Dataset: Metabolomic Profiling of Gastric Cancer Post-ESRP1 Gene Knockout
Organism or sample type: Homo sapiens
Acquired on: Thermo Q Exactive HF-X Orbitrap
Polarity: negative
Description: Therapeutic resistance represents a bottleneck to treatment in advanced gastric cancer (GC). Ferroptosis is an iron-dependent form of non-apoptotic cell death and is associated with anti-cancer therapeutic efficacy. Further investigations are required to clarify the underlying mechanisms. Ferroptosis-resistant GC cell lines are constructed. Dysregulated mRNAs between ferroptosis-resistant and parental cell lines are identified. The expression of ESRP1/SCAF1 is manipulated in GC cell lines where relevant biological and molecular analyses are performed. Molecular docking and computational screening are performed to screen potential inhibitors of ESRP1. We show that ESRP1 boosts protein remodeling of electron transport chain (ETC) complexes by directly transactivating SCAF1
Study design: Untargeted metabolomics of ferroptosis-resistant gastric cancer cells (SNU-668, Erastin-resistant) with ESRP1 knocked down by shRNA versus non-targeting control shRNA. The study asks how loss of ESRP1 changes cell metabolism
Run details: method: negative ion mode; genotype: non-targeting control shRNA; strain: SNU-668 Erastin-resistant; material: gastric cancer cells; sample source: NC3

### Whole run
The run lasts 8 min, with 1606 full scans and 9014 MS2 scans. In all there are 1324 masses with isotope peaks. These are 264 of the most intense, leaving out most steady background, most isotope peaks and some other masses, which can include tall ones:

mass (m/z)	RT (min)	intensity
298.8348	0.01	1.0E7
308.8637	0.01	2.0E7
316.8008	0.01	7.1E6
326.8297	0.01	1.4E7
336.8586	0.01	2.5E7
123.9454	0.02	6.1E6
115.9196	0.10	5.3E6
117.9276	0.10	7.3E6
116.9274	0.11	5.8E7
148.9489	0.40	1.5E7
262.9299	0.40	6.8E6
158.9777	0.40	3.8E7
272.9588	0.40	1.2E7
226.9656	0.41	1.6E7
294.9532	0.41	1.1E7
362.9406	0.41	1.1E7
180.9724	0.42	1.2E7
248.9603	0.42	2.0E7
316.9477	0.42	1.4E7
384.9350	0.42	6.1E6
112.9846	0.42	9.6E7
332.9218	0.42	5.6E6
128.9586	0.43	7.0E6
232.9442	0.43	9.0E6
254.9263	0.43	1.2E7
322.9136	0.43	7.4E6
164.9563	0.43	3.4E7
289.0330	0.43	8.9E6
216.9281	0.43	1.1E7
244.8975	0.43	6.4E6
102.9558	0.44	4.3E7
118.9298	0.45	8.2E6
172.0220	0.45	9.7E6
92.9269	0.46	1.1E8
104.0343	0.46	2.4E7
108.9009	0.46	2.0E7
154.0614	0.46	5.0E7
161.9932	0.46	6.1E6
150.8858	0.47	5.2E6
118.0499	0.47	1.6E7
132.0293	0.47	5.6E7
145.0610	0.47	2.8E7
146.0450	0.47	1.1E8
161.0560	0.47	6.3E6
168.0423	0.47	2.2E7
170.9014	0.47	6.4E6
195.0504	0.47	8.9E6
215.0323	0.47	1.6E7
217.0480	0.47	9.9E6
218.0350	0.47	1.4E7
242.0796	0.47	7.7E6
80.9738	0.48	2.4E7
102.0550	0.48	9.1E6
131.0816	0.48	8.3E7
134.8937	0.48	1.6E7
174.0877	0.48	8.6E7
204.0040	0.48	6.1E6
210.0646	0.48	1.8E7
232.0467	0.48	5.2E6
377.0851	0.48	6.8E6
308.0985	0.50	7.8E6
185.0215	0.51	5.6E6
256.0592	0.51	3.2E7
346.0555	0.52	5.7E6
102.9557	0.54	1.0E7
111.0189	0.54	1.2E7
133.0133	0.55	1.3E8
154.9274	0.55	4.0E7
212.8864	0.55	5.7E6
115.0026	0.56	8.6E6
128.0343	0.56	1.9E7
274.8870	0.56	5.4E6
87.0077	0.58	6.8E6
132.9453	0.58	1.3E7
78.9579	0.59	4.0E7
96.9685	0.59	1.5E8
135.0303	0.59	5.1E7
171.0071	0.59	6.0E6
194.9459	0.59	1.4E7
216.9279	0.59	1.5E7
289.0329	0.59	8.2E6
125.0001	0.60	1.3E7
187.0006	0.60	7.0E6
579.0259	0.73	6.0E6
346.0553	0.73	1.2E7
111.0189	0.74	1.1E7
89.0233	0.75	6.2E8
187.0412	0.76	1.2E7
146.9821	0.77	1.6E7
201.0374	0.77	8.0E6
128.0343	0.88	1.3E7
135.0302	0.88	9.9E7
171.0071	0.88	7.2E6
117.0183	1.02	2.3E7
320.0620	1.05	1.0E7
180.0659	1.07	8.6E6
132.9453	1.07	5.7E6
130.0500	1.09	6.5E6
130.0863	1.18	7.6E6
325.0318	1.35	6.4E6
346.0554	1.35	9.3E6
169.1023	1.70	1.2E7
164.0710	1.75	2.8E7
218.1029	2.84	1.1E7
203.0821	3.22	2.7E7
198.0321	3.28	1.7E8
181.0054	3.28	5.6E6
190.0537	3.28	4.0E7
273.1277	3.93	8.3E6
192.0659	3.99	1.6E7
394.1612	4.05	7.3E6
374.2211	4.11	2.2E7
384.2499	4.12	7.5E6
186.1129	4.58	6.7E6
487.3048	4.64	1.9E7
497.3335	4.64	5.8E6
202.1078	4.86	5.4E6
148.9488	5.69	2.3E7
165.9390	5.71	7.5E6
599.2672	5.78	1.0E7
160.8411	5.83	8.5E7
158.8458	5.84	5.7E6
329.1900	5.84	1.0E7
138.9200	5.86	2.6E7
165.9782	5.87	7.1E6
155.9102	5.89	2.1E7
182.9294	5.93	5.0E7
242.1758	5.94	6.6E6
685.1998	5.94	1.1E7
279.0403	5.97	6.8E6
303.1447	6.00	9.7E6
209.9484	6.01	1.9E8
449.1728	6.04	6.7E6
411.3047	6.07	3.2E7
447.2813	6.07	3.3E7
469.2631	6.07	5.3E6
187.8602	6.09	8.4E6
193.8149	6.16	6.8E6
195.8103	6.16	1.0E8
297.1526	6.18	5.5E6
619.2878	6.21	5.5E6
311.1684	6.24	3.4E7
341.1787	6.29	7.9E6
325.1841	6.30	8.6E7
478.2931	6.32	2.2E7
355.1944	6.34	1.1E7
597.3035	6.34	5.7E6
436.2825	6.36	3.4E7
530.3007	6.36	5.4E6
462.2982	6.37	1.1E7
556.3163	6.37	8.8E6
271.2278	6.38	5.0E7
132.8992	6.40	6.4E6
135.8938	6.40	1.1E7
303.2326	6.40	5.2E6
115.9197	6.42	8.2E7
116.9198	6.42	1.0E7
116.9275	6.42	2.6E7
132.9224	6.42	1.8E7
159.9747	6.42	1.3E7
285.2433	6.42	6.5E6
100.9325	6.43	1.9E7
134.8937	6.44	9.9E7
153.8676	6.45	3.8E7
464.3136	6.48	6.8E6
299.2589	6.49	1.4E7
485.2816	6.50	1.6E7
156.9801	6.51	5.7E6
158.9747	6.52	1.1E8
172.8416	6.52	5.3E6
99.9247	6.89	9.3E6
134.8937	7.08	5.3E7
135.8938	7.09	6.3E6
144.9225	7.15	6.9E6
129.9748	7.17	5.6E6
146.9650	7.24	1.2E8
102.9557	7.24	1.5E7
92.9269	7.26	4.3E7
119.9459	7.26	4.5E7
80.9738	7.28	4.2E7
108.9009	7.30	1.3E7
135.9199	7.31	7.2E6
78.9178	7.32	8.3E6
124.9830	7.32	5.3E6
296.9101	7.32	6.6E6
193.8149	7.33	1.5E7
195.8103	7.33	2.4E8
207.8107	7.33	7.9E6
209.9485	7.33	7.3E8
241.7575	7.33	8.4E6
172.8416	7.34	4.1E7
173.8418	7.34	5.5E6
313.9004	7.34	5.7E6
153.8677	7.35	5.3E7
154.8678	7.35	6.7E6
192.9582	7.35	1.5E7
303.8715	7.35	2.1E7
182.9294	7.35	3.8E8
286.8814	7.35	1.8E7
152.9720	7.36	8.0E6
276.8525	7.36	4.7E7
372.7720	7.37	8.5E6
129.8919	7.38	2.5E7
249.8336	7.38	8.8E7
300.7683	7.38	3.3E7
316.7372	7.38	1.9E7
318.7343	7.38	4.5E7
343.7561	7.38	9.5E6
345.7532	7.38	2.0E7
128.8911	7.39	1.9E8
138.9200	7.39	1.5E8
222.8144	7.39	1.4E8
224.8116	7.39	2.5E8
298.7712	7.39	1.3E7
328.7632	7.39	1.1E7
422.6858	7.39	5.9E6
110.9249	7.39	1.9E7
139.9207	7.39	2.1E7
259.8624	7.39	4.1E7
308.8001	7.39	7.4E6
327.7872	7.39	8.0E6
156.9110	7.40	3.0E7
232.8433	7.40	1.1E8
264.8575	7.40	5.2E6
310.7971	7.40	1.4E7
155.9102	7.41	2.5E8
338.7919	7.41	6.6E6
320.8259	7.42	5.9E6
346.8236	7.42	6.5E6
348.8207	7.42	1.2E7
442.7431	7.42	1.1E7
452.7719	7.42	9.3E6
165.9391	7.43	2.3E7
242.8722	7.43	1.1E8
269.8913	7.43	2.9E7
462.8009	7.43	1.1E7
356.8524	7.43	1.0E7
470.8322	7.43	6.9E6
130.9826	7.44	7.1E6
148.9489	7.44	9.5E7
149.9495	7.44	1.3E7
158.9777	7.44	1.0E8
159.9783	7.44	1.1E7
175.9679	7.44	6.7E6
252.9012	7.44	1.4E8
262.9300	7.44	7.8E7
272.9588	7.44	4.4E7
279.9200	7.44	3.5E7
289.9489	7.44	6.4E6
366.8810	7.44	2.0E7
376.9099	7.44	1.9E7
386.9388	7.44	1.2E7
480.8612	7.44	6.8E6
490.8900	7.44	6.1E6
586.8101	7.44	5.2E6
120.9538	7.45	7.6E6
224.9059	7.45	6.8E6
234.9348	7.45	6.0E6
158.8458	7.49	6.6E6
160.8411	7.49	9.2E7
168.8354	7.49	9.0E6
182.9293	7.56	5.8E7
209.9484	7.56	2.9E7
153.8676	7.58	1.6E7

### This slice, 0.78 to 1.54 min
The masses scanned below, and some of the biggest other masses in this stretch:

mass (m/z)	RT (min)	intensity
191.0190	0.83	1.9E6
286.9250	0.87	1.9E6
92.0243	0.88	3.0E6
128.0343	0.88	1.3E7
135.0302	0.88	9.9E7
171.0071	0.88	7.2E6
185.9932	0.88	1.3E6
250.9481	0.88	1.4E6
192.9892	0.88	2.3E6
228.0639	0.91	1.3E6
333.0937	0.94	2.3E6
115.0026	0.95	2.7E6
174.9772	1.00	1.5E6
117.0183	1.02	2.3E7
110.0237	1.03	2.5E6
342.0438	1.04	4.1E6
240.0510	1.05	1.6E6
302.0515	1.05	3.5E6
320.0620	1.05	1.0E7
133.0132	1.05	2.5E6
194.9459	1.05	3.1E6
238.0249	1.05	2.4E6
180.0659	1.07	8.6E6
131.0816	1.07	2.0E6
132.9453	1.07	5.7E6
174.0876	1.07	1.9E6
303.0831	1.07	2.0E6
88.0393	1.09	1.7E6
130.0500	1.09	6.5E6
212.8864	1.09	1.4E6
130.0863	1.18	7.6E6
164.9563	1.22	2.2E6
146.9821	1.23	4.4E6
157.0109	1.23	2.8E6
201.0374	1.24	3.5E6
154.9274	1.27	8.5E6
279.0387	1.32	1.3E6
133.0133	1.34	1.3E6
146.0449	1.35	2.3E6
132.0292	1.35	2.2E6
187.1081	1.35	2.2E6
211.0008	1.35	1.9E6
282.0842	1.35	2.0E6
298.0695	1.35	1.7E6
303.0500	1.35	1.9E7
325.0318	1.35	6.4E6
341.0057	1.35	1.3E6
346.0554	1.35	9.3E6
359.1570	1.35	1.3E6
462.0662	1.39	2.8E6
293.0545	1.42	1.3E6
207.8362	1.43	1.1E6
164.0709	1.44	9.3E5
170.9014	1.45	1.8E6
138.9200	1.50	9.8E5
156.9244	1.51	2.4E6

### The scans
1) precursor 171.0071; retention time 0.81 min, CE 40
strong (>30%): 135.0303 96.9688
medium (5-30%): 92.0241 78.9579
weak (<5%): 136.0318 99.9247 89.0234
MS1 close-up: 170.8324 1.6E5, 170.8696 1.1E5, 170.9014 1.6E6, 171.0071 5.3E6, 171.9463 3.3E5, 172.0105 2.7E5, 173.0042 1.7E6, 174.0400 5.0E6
Composition C5H4ClN4O-; not identified further. Class: Imidazopyrimidines. Another ion of the same compound would help confirm this.
Annotated peaks:
92.0241 = C4H2N3- (CH2ClNO lost)
135.0303 = C5H3N4O- (HCl lost)

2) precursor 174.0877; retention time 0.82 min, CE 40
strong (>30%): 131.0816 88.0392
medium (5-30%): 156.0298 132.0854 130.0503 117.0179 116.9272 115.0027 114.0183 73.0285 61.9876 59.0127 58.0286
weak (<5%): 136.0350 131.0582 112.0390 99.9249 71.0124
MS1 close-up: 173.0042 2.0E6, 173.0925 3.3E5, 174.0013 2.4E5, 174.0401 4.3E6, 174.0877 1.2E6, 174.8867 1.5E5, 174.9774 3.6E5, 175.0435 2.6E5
C6H12N3O3-; most likely C6H13N3O3 as [M-H]-. No structure assigned. Class: Carboxylic acids and derivatives.
Annotated peaks:
58.0286 = C2H4NO-
59.0127 = C2H3O2-
73.0285 = C3H5O2-
88.0392 = C3H6NO2- (C3H6N2O lost)
112.0390 = C5H6NO2- (CH6N2O lost)
114.0183 = C4H4NO3- (C2H8N2 lost)
130.0503 = C5H8NO3- (CH4N2 lost)
131.0816 = C5H11N2O2- (HNCO lost)

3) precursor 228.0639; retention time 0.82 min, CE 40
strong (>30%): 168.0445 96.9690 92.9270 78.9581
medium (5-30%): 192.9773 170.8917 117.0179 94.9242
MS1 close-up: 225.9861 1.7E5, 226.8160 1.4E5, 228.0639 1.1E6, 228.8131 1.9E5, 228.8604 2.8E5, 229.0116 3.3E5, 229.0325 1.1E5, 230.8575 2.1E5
Composition C6H15NO6P-; not identified further. Class: Organic phosphoric acids and derivatives.
Annotated peaks:
78.9581 = O3P-
96.9690 = H2O4P-

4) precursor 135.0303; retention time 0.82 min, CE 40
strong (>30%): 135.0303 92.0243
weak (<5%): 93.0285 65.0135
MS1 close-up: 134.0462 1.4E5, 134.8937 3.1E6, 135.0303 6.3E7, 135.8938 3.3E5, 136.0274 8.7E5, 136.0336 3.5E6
Composition C5H3N4O-; not identified further. Class: Imidazopyrimidines.
Annotated peaks:
65.0135 = C3HN2- (C2H2N2O lost)
92.0243 = C4H2N3- (HNCO lost)
135.0303 = C5H3N4O- precursor

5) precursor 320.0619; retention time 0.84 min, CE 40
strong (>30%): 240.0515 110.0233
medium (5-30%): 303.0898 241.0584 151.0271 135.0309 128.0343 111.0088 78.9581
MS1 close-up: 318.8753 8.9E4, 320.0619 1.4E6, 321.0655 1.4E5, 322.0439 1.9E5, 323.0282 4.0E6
C11H14NO10-; most likely C11H15NO10 as [M-H]-. No structure assigned. Class: Carboxylic acids and derivatives.
Annotated peaks:
110.0233 = C5H4NO2-
111.0088 = C5H3O3-
128.0343 = C5H6NO3-
Candidates for C11H15NO10 [M-H]-, with the chance of each:
O=C(O)CCC(NC(=O)CC(O)(CC(=O)O)C(=O)O)C(=O)O: 47%
O=C(O)CCC(NC(=O)C(O)(CC(=O)O)CC(=O)O)C(=O)O: 30%
none of these: 23%

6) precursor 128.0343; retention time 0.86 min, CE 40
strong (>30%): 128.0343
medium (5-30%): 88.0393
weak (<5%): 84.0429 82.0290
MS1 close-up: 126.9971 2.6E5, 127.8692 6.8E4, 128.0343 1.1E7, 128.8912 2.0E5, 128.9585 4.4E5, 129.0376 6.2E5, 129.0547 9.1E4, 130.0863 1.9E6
Composition C5H6NO3-; not identified further.
Annotated peaks:
82.0290 = C4H4NO- (CH2O2 lost)
128.0343 = C5H6NO3- precursor

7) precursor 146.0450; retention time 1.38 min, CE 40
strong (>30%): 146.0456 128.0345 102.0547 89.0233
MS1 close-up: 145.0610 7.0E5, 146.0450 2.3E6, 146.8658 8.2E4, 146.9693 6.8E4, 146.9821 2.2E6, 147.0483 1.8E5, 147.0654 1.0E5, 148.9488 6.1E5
C5H8NO4-; most likely C5H9NO4 as [M-H]-. No structure assigned.
Annotated peaks:
89.0233 = C3H5O3- (C2H3NO lost)
102.0547 = C4H8NO2- (CO2 lost)
128.0345 = C5H6NO3- (H2O lost)
146.0456 = C5H8NO4- precursor
Candidates for C5H9NO4 [M-H]-, with the chance of each:
glutamic acid, NC(CCC(=O)O)C(=O)O: 39%
none of these: 61%

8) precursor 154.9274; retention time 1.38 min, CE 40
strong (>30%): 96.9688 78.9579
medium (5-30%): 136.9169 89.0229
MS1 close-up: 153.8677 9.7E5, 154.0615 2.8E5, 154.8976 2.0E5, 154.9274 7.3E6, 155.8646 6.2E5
Reads as inorganic or metal-containing ion.

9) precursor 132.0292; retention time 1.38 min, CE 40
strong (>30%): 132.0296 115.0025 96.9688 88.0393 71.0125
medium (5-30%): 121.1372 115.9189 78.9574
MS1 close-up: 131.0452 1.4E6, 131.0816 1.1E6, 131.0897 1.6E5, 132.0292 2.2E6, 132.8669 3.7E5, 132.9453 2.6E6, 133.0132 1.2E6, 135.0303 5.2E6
Precursor loses NH3 to 115.0025, CO2 to 88.0393.

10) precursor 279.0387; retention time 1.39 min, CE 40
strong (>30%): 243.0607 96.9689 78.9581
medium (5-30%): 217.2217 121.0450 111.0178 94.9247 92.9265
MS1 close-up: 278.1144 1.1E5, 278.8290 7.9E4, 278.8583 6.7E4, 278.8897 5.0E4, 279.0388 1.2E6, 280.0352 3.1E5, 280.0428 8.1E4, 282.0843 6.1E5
Reads as inorganic or metal-containing ion.

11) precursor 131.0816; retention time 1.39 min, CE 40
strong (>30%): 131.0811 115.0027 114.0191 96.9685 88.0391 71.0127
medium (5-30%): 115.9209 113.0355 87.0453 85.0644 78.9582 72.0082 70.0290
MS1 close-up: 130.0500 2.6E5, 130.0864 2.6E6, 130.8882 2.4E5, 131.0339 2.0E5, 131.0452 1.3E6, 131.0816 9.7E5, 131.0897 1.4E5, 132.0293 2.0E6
C5H11N2O2-; most likely C5H12N2O2 as [M-H]-. No structure assigned. The spectrum may be mixed.

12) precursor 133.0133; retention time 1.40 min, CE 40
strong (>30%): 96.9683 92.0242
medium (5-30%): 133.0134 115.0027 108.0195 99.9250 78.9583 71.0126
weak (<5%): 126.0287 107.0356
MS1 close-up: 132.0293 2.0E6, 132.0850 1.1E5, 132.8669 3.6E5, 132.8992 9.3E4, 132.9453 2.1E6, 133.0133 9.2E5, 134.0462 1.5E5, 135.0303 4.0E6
Ion formula probably C4H5O5-. A better scan would help confirm this. Much of the strong signal is not assigned to this ion. The spectrum may be mixed.

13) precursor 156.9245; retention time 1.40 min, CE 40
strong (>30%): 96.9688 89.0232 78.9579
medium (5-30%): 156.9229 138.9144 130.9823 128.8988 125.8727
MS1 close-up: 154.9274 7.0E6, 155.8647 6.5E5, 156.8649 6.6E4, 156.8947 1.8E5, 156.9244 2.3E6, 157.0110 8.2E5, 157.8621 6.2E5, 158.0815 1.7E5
Reads as inorganic or metal-containing ion.

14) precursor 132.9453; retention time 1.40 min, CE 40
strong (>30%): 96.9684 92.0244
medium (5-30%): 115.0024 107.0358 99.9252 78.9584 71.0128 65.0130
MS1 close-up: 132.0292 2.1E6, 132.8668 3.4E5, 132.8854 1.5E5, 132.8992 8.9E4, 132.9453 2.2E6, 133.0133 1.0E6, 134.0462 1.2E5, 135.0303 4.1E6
Precursor loses HCl to 96.9684.

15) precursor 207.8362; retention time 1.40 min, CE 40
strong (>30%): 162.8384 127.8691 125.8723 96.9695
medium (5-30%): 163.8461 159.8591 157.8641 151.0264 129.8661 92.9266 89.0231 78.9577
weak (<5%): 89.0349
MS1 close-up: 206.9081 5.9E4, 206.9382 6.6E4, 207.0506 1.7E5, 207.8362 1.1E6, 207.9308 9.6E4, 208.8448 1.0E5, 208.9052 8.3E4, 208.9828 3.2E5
Reads as inorganic or metal-containing ion.

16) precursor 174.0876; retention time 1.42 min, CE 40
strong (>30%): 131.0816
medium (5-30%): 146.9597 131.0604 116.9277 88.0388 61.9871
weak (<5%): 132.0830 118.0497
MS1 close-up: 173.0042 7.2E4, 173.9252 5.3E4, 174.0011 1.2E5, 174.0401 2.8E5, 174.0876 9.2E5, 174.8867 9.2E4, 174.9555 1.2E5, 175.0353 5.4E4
Tentatively Citrulline, NC(=O)NCCCC(N)C(=O)O (C6H13N3O3, [M-H]-). Class: Carboxylic acids and derivatives.
Annotated peaks:
118.0497 = C4H8NO3- (C2H4N2 lost)
131.0816 = C5H11N2O2- (HNCO lost)
Candidates for C6H13N3O3 [M-H]-, with the chance of each:
Citrulline, NC(=O)NCCCC(N)C(=O)O: 53%
none of these: 47%

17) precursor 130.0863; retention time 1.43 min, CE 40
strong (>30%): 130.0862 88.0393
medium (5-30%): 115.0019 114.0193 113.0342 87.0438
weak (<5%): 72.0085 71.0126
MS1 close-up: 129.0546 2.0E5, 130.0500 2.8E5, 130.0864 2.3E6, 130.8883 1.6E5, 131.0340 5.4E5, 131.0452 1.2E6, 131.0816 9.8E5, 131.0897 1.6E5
C6H12NO2-; most likely C6H13NO2 as [M-H]-. No structure assigned.
Annotated peaks:
71.0126 = C3H3O2- (C3H9N lost)
72.0085 = C2H2NO2- (C4H10 lost)
87.0438 = C4H7O2- (C2H5N lost)
88.0393 = C3H6NO2- (C3H6 lost)
130.0862 = C6H12NO2- precursor

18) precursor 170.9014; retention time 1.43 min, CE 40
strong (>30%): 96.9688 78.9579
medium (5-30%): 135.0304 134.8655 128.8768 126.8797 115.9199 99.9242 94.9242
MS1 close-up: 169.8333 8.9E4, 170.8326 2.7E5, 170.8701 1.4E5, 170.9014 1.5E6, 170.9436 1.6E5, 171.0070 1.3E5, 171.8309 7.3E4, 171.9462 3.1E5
Reads as inorganic or metal-containing ion.

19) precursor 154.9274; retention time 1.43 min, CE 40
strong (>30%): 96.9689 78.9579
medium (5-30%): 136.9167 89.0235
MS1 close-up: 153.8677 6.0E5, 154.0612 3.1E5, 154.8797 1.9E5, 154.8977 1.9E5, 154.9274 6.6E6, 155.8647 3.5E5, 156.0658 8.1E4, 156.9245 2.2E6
Reads as inorganic or metal-containing ion.

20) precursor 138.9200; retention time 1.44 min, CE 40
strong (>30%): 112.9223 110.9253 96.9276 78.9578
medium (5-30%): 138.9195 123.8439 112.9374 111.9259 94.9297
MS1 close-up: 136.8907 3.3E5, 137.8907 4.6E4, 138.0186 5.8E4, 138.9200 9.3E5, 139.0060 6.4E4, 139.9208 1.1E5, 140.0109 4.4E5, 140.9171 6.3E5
Reads as inorganic or metal-containing ion.

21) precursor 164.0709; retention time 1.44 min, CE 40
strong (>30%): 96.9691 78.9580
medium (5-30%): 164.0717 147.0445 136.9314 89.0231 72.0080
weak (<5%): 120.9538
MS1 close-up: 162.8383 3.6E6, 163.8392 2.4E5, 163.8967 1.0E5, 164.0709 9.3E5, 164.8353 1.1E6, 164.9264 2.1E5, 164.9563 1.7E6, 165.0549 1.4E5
Composition C9H10NO2-; not identified further. A better scan would help confirm this. Much of the strong signal is not assigned to this ion. The spectrum may be mixed.

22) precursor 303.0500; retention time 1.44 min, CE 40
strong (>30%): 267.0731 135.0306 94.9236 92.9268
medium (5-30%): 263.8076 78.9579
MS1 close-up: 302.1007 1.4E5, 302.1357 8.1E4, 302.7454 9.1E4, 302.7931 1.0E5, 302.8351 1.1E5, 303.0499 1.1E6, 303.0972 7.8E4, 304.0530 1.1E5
C10H12ClN4O5-; most likely C10H12N4O5 as [M+Cl]-. No structure assigned.

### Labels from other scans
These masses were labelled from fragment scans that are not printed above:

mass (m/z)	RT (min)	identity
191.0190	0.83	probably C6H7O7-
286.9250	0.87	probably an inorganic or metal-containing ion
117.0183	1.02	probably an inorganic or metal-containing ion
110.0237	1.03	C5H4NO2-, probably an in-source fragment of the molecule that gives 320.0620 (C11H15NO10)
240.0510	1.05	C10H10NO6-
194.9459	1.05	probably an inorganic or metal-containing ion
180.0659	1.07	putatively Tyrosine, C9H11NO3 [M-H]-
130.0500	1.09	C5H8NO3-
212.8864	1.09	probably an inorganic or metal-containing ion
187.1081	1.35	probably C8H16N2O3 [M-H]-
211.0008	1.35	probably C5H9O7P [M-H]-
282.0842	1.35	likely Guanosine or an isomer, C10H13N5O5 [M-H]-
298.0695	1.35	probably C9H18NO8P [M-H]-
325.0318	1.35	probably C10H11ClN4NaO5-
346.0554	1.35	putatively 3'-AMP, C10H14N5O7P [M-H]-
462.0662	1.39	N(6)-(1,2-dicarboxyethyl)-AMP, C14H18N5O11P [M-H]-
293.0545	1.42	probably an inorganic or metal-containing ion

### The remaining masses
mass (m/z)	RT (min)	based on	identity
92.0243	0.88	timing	probably an in-source fragment of the molecule that gives 135.0302 (C5H3N4O-)
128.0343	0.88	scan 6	C5H6NO3-
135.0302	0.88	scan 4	C5H3N4O-
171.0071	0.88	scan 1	probably C5H4ClN4O-
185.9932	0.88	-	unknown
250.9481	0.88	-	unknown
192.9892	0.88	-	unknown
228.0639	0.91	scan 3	C6H15NO6P-
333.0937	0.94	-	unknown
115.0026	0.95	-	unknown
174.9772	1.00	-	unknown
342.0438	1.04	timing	probably [M+Na-2H]- of the molecule that gives 320.0620 (C11H15NO10)
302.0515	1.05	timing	probably [M-H-H2O]- of the molecule that gives 320.0620 (C11H15NO10)
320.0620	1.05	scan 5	probably C11H15NO10 [M-H]-
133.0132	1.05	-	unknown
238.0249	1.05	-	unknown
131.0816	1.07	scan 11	probably C5H12N2O2 [M-H]- (the spectrum may be mixed)
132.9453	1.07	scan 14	unknown
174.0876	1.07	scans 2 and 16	tentatively Citrulline, C6H13N3O3 [M-H]-
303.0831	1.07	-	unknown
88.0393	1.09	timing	probably an in-source fragment of the molecule that gives 130.0863 (C6H13NO2)
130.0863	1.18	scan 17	probably C6H13NO2 [M-H]-
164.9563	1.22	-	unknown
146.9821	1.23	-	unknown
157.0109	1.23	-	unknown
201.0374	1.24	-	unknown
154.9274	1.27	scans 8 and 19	probably an inorganic or metal-containing ion
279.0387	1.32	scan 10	probably an inorganic or metal-containing ion
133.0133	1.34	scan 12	tentatively C4H5O5- (the spectrum may be mixed)
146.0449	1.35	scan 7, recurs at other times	probably C5H9NO4 [M-H]- (perhaps background, or a peak's tail)
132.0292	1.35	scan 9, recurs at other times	unknown (perhaps background, or a peak's tail)
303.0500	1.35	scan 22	probably C10H12N4O5 [M+Cl]-
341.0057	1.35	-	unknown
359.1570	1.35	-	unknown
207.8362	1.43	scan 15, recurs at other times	probably an inorganic or metal-containing ion (perhaps background, or a peak's tail)
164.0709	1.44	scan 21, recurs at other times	probably C9H10NO2- (the spectrum may be mixed) (perhaps background, or a peak's tail)
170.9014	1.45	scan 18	probably an inorganic or metal-containing ion
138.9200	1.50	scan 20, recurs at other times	probably an inorganic or metal-containing ion (perhaps background, or a peak's tail)
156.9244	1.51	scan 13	probably an inorganic or metal-containing ion

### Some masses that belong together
- At 1.05 min, 4 masses probably come from one molecule, C11H15NO10: 320.0620 [M-H]-, 342.0438 [M+Na-2H]-, 302.0515 [M-H-H2O]- and 110.0237 fragment.
- At 1.18 min, 2 masses probably come from one molecule, C6H13NO2: 130.0863 [M-H]- and 88.0393 fragment.